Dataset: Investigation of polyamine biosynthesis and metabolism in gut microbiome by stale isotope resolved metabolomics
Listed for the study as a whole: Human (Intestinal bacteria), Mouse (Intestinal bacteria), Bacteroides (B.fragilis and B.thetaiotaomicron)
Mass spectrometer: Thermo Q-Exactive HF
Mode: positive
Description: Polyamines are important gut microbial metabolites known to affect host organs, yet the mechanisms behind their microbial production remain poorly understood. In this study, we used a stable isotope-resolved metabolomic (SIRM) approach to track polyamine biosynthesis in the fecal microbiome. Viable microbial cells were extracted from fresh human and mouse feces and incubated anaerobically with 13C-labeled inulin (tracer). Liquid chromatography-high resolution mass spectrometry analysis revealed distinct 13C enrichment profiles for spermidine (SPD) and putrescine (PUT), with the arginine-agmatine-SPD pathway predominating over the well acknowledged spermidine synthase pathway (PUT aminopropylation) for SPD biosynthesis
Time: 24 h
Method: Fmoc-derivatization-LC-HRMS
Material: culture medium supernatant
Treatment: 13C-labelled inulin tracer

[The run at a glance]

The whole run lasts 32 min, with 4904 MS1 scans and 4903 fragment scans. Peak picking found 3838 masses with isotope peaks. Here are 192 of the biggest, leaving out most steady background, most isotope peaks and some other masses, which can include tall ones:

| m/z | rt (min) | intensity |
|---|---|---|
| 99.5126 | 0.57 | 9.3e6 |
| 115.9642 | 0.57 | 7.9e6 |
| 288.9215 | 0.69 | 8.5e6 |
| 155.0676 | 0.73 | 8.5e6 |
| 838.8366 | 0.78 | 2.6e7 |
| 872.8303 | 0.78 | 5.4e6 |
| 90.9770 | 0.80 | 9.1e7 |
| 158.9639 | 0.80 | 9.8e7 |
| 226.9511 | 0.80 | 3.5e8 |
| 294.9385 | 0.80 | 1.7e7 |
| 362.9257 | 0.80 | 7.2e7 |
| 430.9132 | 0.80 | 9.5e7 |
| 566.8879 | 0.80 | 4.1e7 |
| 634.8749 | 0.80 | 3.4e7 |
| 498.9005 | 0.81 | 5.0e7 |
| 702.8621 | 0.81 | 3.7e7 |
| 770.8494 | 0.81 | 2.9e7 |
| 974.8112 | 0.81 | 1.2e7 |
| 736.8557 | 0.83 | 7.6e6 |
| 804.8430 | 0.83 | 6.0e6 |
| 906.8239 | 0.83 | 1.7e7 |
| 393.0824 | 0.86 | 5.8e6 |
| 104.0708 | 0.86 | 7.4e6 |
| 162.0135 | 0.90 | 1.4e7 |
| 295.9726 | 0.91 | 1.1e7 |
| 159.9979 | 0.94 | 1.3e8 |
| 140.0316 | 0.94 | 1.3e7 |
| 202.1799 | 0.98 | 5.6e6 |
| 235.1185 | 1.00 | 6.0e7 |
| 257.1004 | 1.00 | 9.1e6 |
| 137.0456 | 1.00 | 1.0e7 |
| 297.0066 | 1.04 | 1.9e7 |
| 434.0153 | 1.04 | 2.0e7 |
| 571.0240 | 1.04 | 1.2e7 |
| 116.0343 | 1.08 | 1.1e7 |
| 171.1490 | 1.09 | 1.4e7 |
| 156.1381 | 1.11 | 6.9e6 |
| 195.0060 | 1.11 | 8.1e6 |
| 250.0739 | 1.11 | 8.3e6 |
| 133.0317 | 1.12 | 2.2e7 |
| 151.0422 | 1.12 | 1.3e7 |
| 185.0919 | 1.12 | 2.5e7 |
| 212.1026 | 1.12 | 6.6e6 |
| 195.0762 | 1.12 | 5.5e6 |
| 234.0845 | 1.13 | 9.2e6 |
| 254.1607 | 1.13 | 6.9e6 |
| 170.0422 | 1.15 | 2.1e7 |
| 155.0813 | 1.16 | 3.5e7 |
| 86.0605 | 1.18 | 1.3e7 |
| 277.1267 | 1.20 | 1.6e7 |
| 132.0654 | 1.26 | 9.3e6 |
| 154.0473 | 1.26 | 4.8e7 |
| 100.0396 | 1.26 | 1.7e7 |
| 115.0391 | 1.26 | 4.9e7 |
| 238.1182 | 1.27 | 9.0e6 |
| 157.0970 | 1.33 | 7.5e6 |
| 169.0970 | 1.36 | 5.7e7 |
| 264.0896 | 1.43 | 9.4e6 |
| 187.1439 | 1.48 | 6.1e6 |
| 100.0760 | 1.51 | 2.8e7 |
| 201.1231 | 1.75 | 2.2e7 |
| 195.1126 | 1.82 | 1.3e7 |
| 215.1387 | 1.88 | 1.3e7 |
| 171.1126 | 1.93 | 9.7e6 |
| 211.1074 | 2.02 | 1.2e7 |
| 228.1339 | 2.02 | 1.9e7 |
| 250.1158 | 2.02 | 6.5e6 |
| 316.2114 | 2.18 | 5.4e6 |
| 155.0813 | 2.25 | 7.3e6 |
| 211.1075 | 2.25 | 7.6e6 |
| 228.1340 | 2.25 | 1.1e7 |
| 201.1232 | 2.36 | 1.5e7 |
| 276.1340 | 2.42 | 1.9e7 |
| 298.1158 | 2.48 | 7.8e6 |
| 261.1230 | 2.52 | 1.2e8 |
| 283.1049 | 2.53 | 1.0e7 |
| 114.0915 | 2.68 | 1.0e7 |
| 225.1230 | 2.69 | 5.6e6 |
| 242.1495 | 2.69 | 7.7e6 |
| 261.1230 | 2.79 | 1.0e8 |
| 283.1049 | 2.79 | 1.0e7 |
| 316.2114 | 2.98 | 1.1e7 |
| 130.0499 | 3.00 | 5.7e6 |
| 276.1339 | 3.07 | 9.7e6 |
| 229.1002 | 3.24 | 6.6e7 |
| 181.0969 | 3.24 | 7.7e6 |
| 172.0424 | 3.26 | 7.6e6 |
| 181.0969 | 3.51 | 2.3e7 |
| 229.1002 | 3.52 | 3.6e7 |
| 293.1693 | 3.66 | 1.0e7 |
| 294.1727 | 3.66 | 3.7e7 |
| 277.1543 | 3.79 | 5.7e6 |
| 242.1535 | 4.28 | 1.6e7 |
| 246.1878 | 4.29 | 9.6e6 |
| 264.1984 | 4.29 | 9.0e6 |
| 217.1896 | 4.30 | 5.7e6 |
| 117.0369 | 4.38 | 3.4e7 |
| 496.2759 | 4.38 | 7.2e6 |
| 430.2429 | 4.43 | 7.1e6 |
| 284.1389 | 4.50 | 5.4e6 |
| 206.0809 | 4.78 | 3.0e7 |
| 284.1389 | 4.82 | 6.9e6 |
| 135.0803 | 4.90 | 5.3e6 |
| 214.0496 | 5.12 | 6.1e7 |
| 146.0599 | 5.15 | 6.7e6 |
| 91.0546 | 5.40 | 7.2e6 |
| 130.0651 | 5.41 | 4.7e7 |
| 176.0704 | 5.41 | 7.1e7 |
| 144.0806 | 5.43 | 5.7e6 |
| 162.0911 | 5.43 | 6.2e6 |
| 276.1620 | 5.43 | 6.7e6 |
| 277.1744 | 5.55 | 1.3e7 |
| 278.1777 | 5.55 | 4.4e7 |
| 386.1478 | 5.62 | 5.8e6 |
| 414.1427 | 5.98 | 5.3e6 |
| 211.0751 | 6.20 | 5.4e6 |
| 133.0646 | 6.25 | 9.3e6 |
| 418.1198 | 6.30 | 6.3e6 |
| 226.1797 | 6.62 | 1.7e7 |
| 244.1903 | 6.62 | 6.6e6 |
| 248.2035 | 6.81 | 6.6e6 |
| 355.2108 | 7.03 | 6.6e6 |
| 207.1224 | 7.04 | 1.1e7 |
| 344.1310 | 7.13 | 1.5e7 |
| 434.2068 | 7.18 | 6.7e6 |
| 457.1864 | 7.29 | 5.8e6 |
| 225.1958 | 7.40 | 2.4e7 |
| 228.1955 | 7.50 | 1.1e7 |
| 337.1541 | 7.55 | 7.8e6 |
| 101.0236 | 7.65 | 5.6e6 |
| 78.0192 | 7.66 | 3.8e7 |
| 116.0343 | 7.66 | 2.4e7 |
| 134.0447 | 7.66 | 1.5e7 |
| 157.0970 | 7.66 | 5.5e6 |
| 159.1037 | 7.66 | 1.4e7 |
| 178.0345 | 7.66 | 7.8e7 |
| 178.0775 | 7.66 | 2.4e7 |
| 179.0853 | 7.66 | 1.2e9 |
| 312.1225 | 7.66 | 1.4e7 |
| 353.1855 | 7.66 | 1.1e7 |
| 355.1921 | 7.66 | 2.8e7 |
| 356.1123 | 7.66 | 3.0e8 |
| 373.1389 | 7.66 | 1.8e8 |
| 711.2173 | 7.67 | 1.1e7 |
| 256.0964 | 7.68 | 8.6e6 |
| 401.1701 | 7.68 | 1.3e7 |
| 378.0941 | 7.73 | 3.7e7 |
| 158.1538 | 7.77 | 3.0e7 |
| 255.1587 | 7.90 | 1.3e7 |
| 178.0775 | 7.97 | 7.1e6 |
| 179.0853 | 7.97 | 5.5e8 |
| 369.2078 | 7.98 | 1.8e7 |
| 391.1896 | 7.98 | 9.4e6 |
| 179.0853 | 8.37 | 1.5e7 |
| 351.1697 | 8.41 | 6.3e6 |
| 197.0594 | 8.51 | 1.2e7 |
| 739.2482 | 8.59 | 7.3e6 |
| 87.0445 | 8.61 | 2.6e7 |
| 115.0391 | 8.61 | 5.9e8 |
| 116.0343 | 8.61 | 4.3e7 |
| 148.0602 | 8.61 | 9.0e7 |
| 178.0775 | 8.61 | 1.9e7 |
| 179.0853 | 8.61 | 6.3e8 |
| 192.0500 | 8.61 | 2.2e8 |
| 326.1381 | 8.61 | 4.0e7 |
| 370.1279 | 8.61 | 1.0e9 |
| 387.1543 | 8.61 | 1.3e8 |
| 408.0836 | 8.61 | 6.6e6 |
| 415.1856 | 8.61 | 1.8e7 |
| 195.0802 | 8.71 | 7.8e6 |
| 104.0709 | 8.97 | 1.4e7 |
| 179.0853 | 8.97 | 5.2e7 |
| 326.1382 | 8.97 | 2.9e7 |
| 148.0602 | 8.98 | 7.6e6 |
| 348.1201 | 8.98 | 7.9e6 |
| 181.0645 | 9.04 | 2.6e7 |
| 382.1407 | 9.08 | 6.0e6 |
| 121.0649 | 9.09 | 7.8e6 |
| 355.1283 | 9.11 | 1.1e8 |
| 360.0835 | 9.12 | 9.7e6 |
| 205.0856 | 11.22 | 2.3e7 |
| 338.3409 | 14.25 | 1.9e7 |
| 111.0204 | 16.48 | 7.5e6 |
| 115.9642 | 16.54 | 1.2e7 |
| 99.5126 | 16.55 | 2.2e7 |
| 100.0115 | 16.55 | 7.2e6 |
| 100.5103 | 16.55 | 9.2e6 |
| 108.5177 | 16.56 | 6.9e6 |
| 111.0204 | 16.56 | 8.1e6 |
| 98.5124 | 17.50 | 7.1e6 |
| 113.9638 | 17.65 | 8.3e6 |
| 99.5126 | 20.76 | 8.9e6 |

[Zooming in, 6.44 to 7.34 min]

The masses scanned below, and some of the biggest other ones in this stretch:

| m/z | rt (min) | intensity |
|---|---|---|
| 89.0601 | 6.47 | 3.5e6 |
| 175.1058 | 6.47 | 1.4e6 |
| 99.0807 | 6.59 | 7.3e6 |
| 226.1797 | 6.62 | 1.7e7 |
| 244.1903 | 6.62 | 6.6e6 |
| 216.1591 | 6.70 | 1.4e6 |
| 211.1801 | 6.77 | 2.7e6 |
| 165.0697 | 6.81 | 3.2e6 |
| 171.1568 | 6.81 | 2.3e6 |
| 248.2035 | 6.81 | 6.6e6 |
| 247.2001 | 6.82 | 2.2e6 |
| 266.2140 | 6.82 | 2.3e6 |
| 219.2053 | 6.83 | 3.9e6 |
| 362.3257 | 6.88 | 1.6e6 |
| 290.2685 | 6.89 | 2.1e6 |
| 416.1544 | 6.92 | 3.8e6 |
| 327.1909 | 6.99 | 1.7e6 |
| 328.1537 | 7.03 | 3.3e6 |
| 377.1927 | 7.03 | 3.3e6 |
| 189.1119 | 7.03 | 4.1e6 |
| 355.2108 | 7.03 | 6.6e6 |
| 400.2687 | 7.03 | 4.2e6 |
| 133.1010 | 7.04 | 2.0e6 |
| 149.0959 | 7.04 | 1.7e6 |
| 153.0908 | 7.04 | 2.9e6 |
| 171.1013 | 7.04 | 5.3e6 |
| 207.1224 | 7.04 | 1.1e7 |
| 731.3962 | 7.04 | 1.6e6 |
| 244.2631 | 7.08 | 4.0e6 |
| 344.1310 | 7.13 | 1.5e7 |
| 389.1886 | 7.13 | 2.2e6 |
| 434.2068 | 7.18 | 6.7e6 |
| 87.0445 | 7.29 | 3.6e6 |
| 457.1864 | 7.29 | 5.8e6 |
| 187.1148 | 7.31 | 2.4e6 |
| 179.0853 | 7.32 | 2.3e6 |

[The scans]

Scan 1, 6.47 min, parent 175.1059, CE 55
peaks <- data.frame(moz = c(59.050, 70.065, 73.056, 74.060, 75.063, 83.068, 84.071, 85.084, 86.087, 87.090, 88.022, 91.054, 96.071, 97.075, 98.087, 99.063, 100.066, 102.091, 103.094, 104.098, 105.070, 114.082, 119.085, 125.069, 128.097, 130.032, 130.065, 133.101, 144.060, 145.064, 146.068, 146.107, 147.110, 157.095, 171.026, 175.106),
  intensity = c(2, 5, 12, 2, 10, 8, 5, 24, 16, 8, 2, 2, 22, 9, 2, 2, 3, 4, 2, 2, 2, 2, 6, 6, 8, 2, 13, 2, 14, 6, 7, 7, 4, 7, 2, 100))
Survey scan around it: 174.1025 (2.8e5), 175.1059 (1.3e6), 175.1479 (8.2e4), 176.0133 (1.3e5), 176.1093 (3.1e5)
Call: Neutral losses: H2O to 157.095, CO to 147.110. Small ions: 70.065 C4H8N+. Often a marker: 70.065 (proline immonium); isomers are possible.

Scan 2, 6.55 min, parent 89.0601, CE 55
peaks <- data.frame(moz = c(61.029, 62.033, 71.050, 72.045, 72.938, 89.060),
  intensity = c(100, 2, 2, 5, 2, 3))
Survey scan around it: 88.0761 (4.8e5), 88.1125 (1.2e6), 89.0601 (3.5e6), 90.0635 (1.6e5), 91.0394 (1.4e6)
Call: Likely formula C4H8O2 ([M+H]+, ion C4H9O2+).
Peaks: m/z 61.029 C2H5O2+ (C2H4 lost); m/z 89.060 C4H9O2+ (precursor)
Chance of each structure for C4H8O2 [M+H]+: Ethyl acetate, CCOC(C)=O (0.41); 2-methoxy-3-methyloxirane, COC1OC1C (0.05); 2-methyloxetan-2-ol, CC1(O)CCO1 (0.04); something else (0.50)

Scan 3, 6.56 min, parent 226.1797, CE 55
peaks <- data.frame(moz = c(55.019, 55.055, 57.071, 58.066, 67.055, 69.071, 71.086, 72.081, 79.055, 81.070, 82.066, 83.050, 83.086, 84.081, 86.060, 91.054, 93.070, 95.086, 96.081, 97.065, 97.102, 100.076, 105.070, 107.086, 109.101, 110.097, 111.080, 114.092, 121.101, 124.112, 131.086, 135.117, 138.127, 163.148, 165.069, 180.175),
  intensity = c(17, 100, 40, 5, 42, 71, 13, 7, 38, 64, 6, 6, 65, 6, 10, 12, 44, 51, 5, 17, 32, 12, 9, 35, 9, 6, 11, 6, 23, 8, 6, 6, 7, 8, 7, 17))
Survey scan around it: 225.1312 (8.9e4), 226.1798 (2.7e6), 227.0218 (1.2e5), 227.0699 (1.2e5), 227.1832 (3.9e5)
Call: The ion is C13H24NO2+.
Peaks: m/z 55.019 C3H3O+ (C10H21NO lost); m/z 55.055 C4H7+ (C9H17NO2 lost); m/z 57.071 C4H9+ (C9H15NO2 lost); m/z 58.066 C3H8N+ (C10H16O2 lost); m/z 67.055 C5H7+ (C8H17NO2 lost); m/z 69.071 C5H9+ (C8H15NO2 lost); m/z 71.086 C5H11+ (C8H13NO2 lost); m/z 72.081 C4H10N+ (C9H14O2 lost); m/z 79.055 C6H7+ (C7H17NO2 lost); m/z 81.070 C6H9+ (C7H15NO2 lost); m/z 82.066 C5H8N+ (C8H16O2 lost); m/z 83.050 C5H7O+ (C8H17NO lost); m/z 83.086 C6H11+ (C7H13NO2 lost); m/z 84.081 C5H10N+ (C8H14O2 lost); m/z 86.060 C4H8NO+ (C9H16O lost); m/z 91.054 C7H7+; m/z 93.070 C7H9+ (C6H15NO2 lost); m/z 95.086 C7H11+ (C6H13NO2 lost); m/z 96.081 C6H10N+ (C7H14O2 lost); m/z 97.065 C6H9O+ (C7H15NO lost); m/z 97.102 C7H13+ (C6H11NO2 lost); m/z 100.076 C5H10NO+ (C8H14O lost); m/z 105.070 C8H9+; m/z 107.086 C8H11+ (C5H13NO2 lost); m/z 109.101 C8H13+ (C5H11NO2 lost); m/z 110.097 C7H12N+ (C6H12O2 lost); m/z 111.080 C7H11O+ (C6H13NO lost); m/z 114.092 C6H12NO+ (C7H12O lost); m/z 121.101 C9H13+ (C4H11NO2 lost); m/z 124.112 C8H14N+ (C5H10O2 lost); m/z 131.086 C10H11+; m/z 135.117 C10H15+ (C3H9NO2 lost); m/z 138.127 C9H16N+ (C4H8O2 lost); m/z 163.148 C12H19+ (CH5NO2 lost); m/z 180.175 C12H22N+ (CH2O2 lost)

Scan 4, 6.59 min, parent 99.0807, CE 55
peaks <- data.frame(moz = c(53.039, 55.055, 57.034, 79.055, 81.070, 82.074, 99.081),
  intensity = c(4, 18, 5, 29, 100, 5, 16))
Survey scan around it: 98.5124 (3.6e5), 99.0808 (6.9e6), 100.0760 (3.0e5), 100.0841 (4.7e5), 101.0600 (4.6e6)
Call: Likely formula C6H10O ([M+H]+, ion C6H11O+).
Peaks: m/z 55.055 C4H7+ (C2H4O lost); m/z 57.034 C3H5O+ (C3H6 lost); m/z 81.070 C6H9+ (H2O lost); m/z 99.081 C6H11O+ (precursor)
Chance of each structure for C6H10O [M+H]+: Cyclohexanone, O=C1CCCCC1 (0.25); 3-methylcyclopentanone, CC1CCC(=O)C1 (0.08); 4-hexen-3-one, CC=CC(=O)CC (0.07); something else (0.60)

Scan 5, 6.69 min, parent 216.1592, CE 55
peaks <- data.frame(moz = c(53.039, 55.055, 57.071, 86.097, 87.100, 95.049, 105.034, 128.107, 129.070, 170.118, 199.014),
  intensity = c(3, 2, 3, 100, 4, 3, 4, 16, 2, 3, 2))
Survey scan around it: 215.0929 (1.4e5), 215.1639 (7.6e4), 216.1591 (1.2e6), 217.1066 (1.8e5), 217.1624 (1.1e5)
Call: Likely Ethyl 3-(N-butylacetamido)propionate, CCCCN(CCC(=O)OCC)C(C)=O (C11H21NO3, [M+H]+). Class: Carboxylic acids and derivatives.
Peaks: m/z 86.097 C5H12N+ (C6H10O3 lost); m/z 105.034 C7H5O+; m/z 128.107 C7H14NO+ (piece *CN(CCCC)C(C)=O)
Chance of each structure for C11H21NO3 [M+H]+: Ethyl 3-(N-butylacetamido)propionate, CCCCN(CCC(=O)OCC)C(C)=O (0.89); something else (0.11)

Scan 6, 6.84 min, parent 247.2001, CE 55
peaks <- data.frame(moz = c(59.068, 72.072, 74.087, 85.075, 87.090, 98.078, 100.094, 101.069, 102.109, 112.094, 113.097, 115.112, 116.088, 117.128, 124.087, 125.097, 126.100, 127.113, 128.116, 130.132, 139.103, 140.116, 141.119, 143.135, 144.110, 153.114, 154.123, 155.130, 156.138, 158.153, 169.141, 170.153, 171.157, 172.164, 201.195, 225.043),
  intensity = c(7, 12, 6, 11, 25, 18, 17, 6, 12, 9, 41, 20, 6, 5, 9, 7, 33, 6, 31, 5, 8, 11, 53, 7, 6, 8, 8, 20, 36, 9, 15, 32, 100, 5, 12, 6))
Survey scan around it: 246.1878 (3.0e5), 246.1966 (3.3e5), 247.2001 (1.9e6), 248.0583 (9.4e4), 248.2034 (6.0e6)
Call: Neutral losses: CH2O2 to 201.195, C3H9NO2 to 156.138.

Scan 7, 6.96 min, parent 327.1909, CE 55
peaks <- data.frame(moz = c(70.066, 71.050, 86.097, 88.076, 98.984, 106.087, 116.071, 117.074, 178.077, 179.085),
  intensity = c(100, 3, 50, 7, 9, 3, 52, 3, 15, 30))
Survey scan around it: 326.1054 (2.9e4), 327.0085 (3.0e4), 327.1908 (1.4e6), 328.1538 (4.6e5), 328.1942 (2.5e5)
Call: Likely formula C16H26N2O5 ([M+H]+, ion C16H27N2O5+). Class: Carboxylic acids and derivatives.
Peaks: m/z 70.066 C4H8N+; m/z 86.097 C5H12N+; m/z 88.076 C4H10NO+; m/z 116.071 C5H10NO2+; m/z 178.077 C14H10+•; m/z 179.085 C14H11+

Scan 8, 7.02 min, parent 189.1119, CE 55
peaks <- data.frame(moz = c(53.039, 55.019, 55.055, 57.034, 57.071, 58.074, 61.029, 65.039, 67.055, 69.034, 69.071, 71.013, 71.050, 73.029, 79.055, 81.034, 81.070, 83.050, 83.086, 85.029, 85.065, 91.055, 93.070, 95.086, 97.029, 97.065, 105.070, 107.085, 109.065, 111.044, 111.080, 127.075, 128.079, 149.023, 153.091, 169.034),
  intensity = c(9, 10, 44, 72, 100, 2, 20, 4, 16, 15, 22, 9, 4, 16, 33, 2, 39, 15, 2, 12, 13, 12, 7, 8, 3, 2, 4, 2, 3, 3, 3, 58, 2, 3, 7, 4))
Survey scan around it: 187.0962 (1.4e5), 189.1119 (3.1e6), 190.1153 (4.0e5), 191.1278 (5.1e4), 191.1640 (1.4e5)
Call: The ion is C9H17O4+.
Peaks: m/z 53.039 C4H5+ (C5H12O4 lost); m/z 55.019 C3H3O+ (C6H14O3 lost); m/z 55.055 C4H7+ (C5H10O4 lost); m/z 57.034 C3H5O+ (C6H12O3 lost); m/z 57.071 C4H9+ (C5H8O4 lost); m/z 61.029 C2H5O2+ (C7H12O2 lost); m/z 67.055 C5H7+ (C4H10O4 lost); m/z 69.034 C4H5O+ (C5H12O3 lost); m/z 69.071 C5H9+ (C4H8O4 lost); m/z 71.013 C3H3O2+ (C6H14O2 lost); m/z 73.029 C3H5O2+ (C6H12O2 lost); m/z 79.055 C6H7+; m/z 81.070 C6H9+ (C3H8O4 lost); m/z 83.050 C5H7O+ (C4H10O3 lost); m/z 85.029 C4H5O2+ (C5H12O2 lost); m/z 85.065 C5H9O+ (C4H8O3 lost); m/z 91.055 C7H7+; m/z 93.070 C7H9+; m/z 95.086 C7H11+ (C2H6O4 lost); m/z 105.070 C8H9+; m/z 127.075 C7H11O2+ (C2H6O2 lost); m/z 153.091 C9H13O2+ (2 H2O lost)

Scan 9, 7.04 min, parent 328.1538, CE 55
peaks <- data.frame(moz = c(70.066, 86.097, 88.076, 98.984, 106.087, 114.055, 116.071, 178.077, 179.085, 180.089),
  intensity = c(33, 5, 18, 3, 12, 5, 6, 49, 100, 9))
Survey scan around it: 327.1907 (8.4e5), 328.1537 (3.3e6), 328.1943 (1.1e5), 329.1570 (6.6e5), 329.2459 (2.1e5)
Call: Likely formula C19H21NO4 ([M+H]+, ion C19H22NO4+). Class: Fluorenes.
Peaks: m/z 70.066 C4H8N+; m/z 86.097 C5H12N+; m/z 88.076 C4H10NO+; m/z 106.087 C4H12NO2+; m/z 114.055 C5H8NO2+; m/z 116.071 C5H10NO2+; m/z 178.077 C14H10+•; m/z 179.085 C14H11+ (C5H11NO4 lost)
Chance of each structure for C19H21NO4 [M+H]+: CC(O)C(CO)NC(=O)OCC1c2ccccc2-c2ccccc21 (0.45); 9H-fluoren-9-ylmethyl N,N-bis(2-hydroxyethyl)carbamate, O=C(OCC1c2ccccc2-c2ccccc21)N(CCO)CCO (0.21); something else (0.34)

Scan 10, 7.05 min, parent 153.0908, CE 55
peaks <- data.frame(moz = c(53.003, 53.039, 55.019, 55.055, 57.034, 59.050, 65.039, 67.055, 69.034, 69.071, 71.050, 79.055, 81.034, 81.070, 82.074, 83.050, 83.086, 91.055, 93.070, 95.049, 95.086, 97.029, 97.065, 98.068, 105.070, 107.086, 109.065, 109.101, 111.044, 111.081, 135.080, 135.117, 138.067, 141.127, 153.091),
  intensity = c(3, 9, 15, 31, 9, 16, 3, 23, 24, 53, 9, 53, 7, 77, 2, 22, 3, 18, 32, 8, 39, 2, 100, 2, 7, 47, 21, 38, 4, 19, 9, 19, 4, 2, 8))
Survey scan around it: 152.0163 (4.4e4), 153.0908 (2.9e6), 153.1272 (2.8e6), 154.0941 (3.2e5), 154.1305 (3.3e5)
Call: Likely formula C9H12O2 ([M+H]+, ion C9H13O2+).
Peaks: m/z 53.039 C4H5+ (C5H8O2 lost); m/z 55.019 C3H3O+ (C6H10O lost); m/z 55.055 C4H7+ (C5H6O2 lost); m/z 57.034 C3H5O+ (C6H8O lost); m/z 59.050 C3H7O+ (C6H6O lost); m/z 67.055 C5H7+ (C4H6O2 lost); m/z 69.034 C4H5O+ (C5H8O lost); m/z 69.071 C5H9+ (C4H4O2 lost); m/z 71.050 C4H7O+ (C5H6O lost); m/z 79.055 C6H7+ (C3H6O2 lost); m/z 81.034 C5H5O+ (C4H8O lost); m/z 81.070 C6H9+ (C3H4O2 lost); m/z 83.050 C5H7O+ (C4H6O lost); m/z 91.055 C7H7+ (C2H6O2 lost); m/z 93.070 C7H9+ (C2H4O2 lost); m/z 95.049 C6H7O+ (C3H6O lost); m/z 95.086 C7H11+ (C2H2O2 lost); m/z 97.065 C6H9O+ (C3H4O lost); m/z 105.070 C8H9+ (CH4O2 lost); m/z 107.086 C8H11+ (CH2O2 lost); m/z 109.065 C7H9O+ (C2H4O lost); m/z 109.101 C8H13+ (CO2 lost); m/z 111.044 C6H7O2+ (C3H6 lost); m/z 111.081 C7H11O+ (C2H2O lost); m/z 135.080 C9H11O+ (H2O lost); m/z 153.091 C9H13O2+ (precursor)

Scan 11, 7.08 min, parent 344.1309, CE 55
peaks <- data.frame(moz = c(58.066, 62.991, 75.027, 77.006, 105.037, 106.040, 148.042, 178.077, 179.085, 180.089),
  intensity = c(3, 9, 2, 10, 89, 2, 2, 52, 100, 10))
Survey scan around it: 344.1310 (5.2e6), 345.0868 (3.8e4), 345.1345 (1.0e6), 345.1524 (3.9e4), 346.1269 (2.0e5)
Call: The ion is C19H22NO3S+. Class: Fluorenes.
Peaks: m/z 62.991 CH3OS+; m/z 77.006 C2H5OS+; m/z 105.037 C4H9OS+; m/z 178.077 C14H10+•; m/z 179.085 C14H11+ (C5H11NO3S lost)

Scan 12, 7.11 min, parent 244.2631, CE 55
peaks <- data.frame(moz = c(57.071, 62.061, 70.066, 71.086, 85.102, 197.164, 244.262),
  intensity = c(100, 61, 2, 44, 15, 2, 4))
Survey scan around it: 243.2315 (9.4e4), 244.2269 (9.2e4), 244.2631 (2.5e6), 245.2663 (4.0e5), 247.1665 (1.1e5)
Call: Likely formula C15H33NO ([M+H]+, ion C15H34NO+).
Peaks: m/z 57.071 C4H9+ (C11H25NO lost); m/z 62.061 C2H8NO+ (C13H26 lost); m/z 71.086 C5H11+ (C10H23NO lost); m/z 85.102 C6H13+ (C9H21NO lost); m/z 244.262 C15H34NO+ (precursor)
Chance of each structure for C15H33NO [M+H]+: 2-(tridecan-2-ylamino)ethanol, CCCCCCCCCCCC(C)NCCO (0.16); something else (0.84)

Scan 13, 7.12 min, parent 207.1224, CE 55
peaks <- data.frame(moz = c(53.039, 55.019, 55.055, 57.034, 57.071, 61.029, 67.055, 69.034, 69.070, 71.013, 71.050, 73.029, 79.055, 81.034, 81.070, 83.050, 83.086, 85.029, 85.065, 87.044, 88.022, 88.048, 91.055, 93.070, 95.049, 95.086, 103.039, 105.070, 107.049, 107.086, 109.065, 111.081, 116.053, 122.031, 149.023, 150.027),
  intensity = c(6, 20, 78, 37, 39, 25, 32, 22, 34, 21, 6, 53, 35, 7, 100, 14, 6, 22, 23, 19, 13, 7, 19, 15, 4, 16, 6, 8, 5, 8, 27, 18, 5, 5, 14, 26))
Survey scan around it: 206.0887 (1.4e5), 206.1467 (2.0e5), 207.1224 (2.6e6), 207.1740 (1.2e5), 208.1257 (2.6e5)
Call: Likely formula C9H18O5 ([M+H]+, ion C9H19O5+).
Peaks: m/z 53.039 C4H5+; m/z 55.019 C3H3O+; m/z 55.055 C4H7+ (C5H12O5 lost); m/z 57.034 C3H5O+ (C6H14O4 lost); m/z 57.071 C4H9+ (C5H10O5 lost); m/z 61.029 C2H5O2+ (C7H14O3 lost); m/z 67.055 C5H7+; m/z 69.034 C4H5O+; m/z 69.070 C5H9+ (C4H10O5 lost); m/z 71.013 C3H3O2+; m/z 71.050 C4H7O+ (C5H12O4 lost); m/z 73.029 C3H5O2+ (C6H14O3 lost); m/z 79.055 C6H7+; m/z 81.034 C5H5O+; m/z 81.070 C6H9+; m/z 83.050 C5H7O+; m/z 83.086 C6H11+ (C3H8O5 lost); m/z 85.029 C4H5O2+; m/z 85.065 C5H9O+ (C4H10O4 lost); m/z 87.044 C4H7O2+ (C5H12O3 lost); m/z 91.055 C7H7+; m/z 93.070 C7H9+; m/z 95.049 C6H7O+; m/z 95.086 C7H11+; m/z 103.039 C4H7O3+ (C5H12O2 lost); m/z 105.070 C8H9+; m/z 107.049 C7H7O+; m/z 107.086 C8H11+; m/z 109.065 C7H9O+; m/z 111.081 C7H11O+
Chance of each structure for C9H18O5 [M+H]+: 2-(hydroxymethyl)-6-propan-2-yloxane-3,4,5-triol, CC(C)C1OC(CO)C(O)C(O)C1O (0.11); 2-(1,2-dihydroxyethyl)-5-propan-2-yloxolane-3,4-diol, CC(C)C1OC(C(O)CO)C(O)C1O (0.04); something else (0.85)

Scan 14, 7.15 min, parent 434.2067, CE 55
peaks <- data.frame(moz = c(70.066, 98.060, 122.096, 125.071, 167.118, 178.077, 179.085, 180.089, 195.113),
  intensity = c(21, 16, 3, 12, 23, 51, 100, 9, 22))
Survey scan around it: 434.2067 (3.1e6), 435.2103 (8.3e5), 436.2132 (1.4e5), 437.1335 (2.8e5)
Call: Likely formula C25H27N3O4 ([M+H]+, ion C25H28N3O4+). Class: Fluorenes.
Peaks: m/z 70.066 C4H8N+; m/z 98.060 C5H8NO+; m/z 125.071 C6H9N2O+; m/z 167.118 C9H15N2O+; m/z 178.077 C14H10+•; m/z 179.085 C14H11+; m/z 195.113 C10H15N2O2+
Chance of each structure for C25H27N3O4 [M+H]+: O=C(NCCCC1NC(=O)C2CCCN2C1=O)OCC1c2ccccc2-c2ccccc21 (in silico) (0.20); something else (0.80)

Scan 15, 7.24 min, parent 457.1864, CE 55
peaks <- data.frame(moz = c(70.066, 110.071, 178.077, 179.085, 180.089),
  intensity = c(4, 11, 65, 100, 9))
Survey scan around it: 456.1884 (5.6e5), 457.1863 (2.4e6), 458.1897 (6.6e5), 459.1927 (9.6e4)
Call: Best ion formula, uncertain: C26H25N4O4+.
Peaks: m/z 110.071 C5H8N3+; m/z 178.077 C14H10+•; m/z 179.085 C14H11+

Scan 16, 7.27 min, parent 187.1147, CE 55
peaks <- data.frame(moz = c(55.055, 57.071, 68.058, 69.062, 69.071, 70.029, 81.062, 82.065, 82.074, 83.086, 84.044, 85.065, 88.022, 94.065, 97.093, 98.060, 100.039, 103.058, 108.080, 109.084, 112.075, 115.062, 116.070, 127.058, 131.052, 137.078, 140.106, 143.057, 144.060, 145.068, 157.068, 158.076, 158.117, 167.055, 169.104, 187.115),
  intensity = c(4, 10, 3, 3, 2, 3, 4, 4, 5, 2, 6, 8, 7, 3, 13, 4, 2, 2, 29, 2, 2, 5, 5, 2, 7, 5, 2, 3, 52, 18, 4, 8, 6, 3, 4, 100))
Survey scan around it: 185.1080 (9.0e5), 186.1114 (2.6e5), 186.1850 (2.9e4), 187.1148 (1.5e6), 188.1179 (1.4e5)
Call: Best ion formula, uncertain: C10H19OS+.
Peaks: m/z 55.055 C4H7+ (C6H12OS lost); m/z 57.071 C4H9+ (C6H10OS lost); m/z 85.065 C5H9O+ (C5H10S lost); m/z 131.052 C6H11OS+ (C4H8 lost); m/z 145.068 C7H13OS+ (C3H6 lost); m/z 157.068 C8H13OS+ (C2H6 lost); m/z 169.104 C10H17S+ (H2O lost); m/z 187.115 C10H19OS+ (precursor)

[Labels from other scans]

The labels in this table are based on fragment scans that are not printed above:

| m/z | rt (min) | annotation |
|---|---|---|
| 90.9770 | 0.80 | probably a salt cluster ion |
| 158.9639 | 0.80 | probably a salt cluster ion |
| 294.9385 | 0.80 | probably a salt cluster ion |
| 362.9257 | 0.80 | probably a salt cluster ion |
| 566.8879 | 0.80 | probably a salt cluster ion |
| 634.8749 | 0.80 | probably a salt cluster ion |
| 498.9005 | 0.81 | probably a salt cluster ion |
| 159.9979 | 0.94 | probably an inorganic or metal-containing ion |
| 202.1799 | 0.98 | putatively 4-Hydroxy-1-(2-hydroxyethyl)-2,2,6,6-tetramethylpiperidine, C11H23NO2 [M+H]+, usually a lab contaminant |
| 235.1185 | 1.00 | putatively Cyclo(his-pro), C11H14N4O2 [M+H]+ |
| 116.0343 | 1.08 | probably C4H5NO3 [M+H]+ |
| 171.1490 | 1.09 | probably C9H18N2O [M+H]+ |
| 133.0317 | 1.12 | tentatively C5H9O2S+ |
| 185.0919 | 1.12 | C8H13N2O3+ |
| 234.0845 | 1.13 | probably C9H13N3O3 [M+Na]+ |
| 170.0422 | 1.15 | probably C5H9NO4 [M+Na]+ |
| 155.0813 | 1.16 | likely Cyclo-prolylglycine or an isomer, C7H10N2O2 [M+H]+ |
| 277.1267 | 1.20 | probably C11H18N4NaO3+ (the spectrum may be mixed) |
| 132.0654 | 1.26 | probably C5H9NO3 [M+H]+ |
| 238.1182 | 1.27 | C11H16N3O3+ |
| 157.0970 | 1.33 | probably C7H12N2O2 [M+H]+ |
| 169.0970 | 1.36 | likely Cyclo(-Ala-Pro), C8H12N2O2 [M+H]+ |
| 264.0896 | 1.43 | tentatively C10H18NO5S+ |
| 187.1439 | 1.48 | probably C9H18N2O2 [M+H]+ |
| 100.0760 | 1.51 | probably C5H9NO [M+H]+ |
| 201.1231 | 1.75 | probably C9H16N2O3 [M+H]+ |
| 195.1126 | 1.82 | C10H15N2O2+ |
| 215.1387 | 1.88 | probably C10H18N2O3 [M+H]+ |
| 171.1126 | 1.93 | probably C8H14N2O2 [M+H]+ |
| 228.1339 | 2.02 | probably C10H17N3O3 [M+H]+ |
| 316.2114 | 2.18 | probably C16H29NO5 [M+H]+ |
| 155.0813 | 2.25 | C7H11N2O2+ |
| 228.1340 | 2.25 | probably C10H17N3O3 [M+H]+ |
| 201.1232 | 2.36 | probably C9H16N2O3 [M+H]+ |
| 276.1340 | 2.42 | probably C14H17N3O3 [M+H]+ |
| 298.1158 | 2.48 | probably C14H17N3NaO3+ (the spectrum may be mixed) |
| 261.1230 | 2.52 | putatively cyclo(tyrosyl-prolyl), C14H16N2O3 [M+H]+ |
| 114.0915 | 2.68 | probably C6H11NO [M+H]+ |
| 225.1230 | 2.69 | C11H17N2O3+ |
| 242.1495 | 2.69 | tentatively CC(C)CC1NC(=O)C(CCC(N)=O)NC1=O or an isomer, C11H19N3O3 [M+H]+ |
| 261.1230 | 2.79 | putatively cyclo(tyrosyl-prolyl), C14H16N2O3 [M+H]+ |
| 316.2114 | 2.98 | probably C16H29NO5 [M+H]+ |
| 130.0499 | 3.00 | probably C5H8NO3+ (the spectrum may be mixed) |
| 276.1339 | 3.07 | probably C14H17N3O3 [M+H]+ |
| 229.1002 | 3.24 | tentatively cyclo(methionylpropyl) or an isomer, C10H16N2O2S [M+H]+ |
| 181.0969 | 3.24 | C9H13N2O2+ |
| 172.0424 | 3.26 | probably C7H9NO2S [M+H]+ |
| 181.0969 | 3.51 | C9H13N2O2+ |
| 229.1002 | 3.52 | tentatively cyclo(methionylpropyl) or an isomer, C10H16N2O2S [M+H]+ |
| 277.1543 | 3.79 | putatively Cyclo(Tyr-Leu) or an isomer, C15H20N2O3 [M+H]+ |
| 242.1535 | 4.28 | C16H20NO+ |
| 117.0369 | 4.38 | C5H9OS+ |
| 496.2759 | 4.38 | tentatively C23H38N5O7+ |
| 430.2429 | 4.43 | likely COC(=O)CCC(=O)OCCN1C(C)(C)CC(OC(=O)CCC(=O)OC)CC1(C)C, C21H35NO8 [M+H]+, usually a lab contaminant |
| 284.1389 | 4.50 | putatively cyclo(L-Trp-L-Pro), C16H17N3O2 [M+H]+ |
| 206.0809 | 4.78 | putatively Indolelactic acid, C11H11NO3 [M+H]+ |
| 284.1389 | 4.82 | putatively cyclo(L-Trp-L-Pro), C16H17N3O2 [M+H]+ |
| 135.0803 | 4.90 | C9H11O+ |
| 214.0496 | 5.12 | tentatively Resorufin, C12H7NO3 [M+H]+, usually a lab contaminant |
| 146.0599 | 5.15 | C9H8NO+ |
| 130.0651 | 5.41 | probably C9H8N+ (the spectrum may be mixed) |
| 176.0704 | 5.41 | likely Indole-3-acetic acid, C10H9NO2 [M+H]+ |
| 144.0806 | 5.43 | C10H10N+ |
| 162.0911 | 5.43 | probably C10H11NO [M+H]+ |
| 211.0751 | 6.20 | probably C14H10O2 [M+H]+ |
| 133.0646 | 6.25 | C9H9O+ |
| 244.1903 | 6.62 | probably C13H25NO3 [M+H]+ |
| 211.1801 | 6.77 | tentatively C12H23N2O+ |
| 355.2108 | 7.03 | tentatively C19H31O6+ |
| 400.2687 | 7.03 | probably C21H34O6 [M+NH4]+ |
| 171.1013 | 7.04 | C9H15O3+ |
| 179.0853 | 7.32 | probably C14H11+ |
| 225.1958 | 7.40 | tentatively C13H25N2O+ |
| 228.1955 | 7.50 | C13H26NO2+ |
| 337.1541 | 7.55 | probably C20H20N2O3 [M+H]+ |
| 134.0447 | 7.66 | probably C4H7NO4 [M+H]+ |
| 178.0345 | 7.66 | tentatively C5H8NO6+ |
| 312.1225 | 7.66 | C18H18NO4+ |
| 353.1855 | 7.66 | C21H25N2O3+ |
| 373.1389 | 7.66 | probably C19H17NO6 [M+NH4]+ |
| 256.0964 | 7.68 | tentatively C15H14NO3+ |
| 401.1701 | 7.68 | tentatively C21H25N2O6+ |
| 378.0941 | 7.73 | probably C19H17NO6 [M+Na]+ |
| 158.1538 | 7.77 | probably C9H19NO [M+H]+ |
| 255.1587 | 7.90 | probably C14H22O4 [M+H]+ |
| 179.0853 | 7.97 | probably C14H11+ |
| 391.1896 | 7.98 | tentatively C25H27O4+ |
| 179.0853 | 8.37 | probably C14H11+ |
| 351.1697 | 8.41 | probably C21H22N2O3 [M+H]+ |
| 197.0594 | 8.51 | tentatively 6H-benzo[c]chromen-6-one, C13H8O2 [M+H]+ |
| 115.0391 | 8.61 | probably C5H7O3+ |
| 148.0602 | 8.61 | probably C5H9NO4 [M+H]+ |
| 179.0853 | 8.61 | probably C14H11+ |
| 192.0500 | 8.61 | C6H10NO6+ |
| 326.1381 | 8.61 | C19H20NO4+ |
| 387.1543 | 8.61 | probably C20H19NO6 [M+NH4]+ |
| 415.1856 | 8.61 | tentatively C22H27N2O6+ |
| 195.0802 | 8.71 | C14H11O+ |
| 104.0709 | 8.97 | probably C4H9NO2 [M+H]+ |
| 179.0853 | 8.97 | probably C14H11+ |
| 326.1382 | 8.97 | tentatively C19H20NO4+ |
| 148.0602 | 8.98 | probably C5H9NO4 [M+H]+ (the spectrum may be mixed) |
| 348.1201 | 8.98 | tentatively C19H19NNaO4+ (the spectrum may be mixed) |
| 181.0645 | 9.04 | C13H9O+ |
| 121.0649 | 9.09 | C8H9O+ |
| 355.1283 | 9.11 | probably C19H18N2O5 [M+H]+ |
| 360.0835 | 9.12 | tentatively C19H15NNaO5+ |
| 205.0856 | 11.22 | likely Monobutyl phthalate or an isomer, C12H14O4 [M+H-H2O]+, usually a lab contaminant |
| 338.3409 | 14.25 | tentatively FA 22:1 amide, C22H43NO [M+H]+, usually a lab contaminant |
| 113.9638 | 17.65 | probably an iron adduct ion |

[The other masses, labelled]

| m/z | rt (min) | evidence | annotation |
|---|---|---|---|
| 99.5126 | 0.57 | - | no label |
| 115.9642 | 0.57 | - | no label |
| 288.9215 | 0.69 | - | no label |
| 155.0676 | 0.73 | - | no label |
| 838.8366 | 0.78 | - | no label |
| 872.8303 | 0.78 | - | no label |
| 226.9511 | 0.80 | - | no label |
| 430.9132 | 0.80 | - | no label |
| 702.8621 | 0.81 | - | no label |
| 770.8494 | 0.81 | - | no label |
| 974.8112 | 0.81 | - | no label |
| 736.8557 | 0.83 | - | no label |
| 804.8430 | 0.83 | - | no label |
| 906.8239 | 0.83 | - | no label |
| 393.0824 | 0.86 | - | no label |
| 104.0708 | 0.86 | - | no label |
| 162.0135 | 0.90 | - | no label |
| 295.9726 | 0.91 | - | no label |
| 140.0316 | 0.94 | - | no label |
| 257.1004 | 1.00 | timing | probably [M+Na]+ of the molecule that gives 235.1185 (putatively Cyclo(his-pro)) |
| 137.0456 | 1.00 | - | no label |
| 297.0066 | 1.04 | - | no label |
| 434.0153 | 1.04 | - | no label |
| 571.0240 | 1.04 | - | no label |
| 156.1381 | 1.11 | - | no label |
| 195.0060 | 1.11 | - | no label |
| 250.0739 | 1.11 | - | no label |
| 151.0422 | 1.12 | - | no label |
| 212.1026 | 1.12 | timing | probably [M+H]+ of the molecule that gives 234.0845 (C9H13N3O3) |
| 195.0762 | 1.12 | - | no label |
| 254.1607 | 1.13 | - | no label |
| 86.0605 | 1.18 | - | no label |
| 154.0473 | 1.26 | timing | probably [M+Na]+ of the molecule that gives 132.0654 (C5H9NO3) |
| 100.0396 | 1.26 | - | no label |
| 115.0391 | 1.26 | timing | probably [M+H-NH3]+ of the molecule that gives 132.0654 (C5H9NO3) |
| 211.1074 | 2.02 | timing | probably [M+H-NH3]+ of the molecule that gives 228.1339 (C10H17N3O3) |
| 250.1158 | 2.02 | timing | probably [M+Na]+ of the molecule that gives 228.1339 (C10H17N3O3) |
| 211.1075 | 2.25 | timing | probably [M+H-NH3]+ of the molecule that gives 228.1340 (C10H17N3O3) |
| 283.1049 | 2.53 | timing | probably [M+Na]+ of the molecule that gives 261.1230 (putatively cyclo(tyrosyl-prolyl)) |
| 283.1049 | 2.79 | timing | probably [M+Na]+ of the molecule that gives 261.1230 (putatively cyclo(tyrosyl-prolyl)) |
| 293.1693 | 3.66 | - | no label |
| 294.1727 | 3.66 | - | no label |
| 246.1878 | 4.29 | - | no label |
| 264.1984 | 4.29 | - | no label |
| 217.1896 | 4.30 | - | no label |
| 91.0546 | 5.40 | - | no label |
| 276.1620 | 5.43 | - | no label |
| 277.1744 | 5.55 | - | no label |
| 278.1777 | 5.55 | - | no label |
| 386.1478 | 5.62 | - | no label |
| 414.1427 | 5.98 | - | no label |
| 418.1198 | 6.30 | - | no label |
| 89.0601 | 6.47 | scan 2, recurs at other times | probably C4H8O2 [M+H]+ (perhaps background, or a peak's tail) |
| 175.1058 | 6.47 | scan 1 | no label |
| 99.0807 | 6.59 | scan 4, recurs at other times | probably C6H10O [M+H]+ (perhaps background, or a peak's tail) |
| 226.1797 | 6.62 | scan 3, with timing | probably [M+H-H2O]+ of the molecule that gives 244.1903 (C13H25NO3) |
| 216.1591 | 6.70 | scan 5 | likely Ethyl 3-(N-butylacetamido)propionate, C11H21NO3 [M+H]+ |
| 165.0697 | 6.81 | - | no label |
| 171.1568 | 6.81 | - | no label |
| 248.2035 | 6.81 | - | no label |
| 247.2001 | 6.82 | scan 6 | no label |
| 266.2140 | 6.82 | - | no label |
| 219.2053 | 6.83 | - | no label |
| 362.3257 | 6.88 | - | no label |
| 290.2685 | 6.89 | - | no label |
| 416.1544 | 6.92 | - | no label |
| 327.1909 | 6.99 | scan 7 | probably C16H26N2O5 [M+H]+ |
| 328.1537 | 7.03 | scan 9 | probably C19H21NO4 [M+H]+ |
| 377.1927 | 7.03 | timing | probably [M+Na]+ of the molecule that gives 355.2108 (tentatively C19H30O6) |
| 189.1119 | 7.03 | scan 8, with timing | probably [M+H-H2O]+ of the molecule that gives 207.1224 (C9H18O5) |
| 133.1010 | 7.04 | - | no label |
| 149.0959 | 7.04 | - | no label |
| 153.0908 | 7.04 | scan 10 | probably C9H12O2 [M+H]+ |
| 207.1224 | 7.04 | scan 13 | probably C9H18O5 [M+H]+ |
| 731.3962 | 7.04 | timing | probably [2M+Na]+ of the molecule that gives 355.2108 (tentatively C19H30O6) |
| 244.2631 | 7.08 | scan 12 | probably C15H33NO [M+H]+ |
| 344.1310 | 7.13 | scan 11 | C19H22NO3S+ |
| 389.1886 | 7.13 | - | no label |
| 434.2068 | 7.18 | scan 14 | probably C25H27N3O4 [M+H]+ |
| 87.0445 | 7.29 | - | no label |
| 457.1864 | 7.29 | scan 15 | tentatively C26H25N4O4+ |
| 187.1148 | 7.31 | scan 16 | tentatively C10H19OS+ |
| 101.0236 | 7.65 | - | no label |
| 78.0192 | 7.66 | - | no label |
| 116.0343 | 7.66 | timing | probably [M+H-H2O]+ of the molecule that gives 134.0447 (C4H7NO4) |
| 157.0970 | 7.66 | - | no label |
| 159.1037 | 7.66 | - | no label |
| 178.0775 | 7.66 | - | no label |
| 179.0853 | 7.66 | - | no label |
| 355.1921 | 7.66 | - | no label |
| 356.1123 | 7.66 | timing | probably [M+H]+ of the molecule that gives 373.1389 (C19H17NO6) |
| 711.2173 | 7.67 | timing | probably [2M+H]+ of the molecule that gives 373.1389 (C19H17NO6) |
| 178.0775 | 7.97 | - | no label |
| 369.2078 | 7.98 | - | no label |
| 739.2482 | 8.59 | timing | probably [2M+H]+ of the molecule that gives 387.1543 (C20H19NO6) |
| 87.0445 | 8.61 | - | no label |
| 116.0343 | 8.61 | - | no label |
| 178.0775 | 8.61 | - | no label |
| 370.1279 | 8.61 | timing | probably [M+H]+ of the molecule that gives 387.1543 (C20H19NO6) |
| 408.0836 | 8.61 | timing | probably [M+K]+ of the molecule that gives 387.1543 (C20H19NO6) |
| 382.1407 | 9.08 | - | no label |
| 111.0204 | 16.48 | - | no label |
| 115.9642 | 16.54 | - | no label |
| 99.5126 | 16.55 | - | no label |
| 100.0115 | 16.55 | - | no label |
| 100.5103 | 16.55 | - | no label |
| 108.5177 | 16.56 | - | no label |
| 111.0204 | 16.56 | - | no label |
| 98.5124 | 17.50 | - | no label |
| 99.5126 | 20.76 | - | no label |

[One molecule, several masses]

- At 1.00 min, 2 masses probably come from one molecule, putatively Cyclo(his-pro) (C11H14N4O2): 235.1185 [M+H]+ and 257.1004 [M+Na]+.
- At 1.13 min, 2 masses probably come from one molecule, C9H13N3O3: 234.0845 [M+Na]+ and 212.1026 [M+H]+.
- At 1.26 min, 3 masses probably come from one molecule, C5H9NO3: 132.0654 [M+H]+, 154.0473 [M+Na]+ and 115.0391 [M+H-NH3]+.
- At 2.02 min, 3 masses probably come from one molecule, C10H17N3O3: 228.1339 [M+H]+, 250.1158 [M+Na]+ and 211.1074 [M+H-NH3]+.
- At 2.25 min, 2 masses probably come from one molecule, C10H17N3O3: 228.1340 [M+H]+ and 211.1075 [M+H-NH3]+.
- At 2.52 min, 2 masses probably come from one molecule, putatively cyclo(tyrosyl-prolyl) (C14H16N2O3): 261.1230 [M+H]+ and 283.1049 [M+Na]+.
- At 2.79 min, 2 masses probably come from one molecule, putatively cyclo(tyrosyl-prolyl) (C14H16N2O3): 261.1230 [M+H]+ and 283.1049 [M+Na]+.
- At 6.62 min, 2 masses probably come from one molecule, C13H25NO3: 244.1903 [M+H]+ and 226.1797 [M+H-H2O]+.
- At 7.03 min, 3 masses probably come from one molecule, C19H30O6: 355.2108 [M+H]+, 377.1927 [M+Na]+ and 731.3962 [2M+Na]+.
- At 7.04 min, 2 masses probably come from one molecule, C9H18O5: 207.1224 [M+H]+ and 189.1119 [M+H-H2O]+.
- At 7.66 min, 3 masses probably come from one molecule, C19H17NO6: 373.1389 [M+NH4]+, 356.1123 [M+H]+ and 711.2173 [2M+H]+.
- At 7.66 min, 2 masses probably come from one molecule, C4H7NO4: 134.0447 [M+H]+ and 116.0343 [M+H-H2O]+.
- At 8.61 min, 4 masses probably come from one molecule, C20H19NO6: 387.1543 [M+NH4]+, 370.1279 [M+H]+, 408.0836 [M+K]+ and 739.2482 [2M+H]+.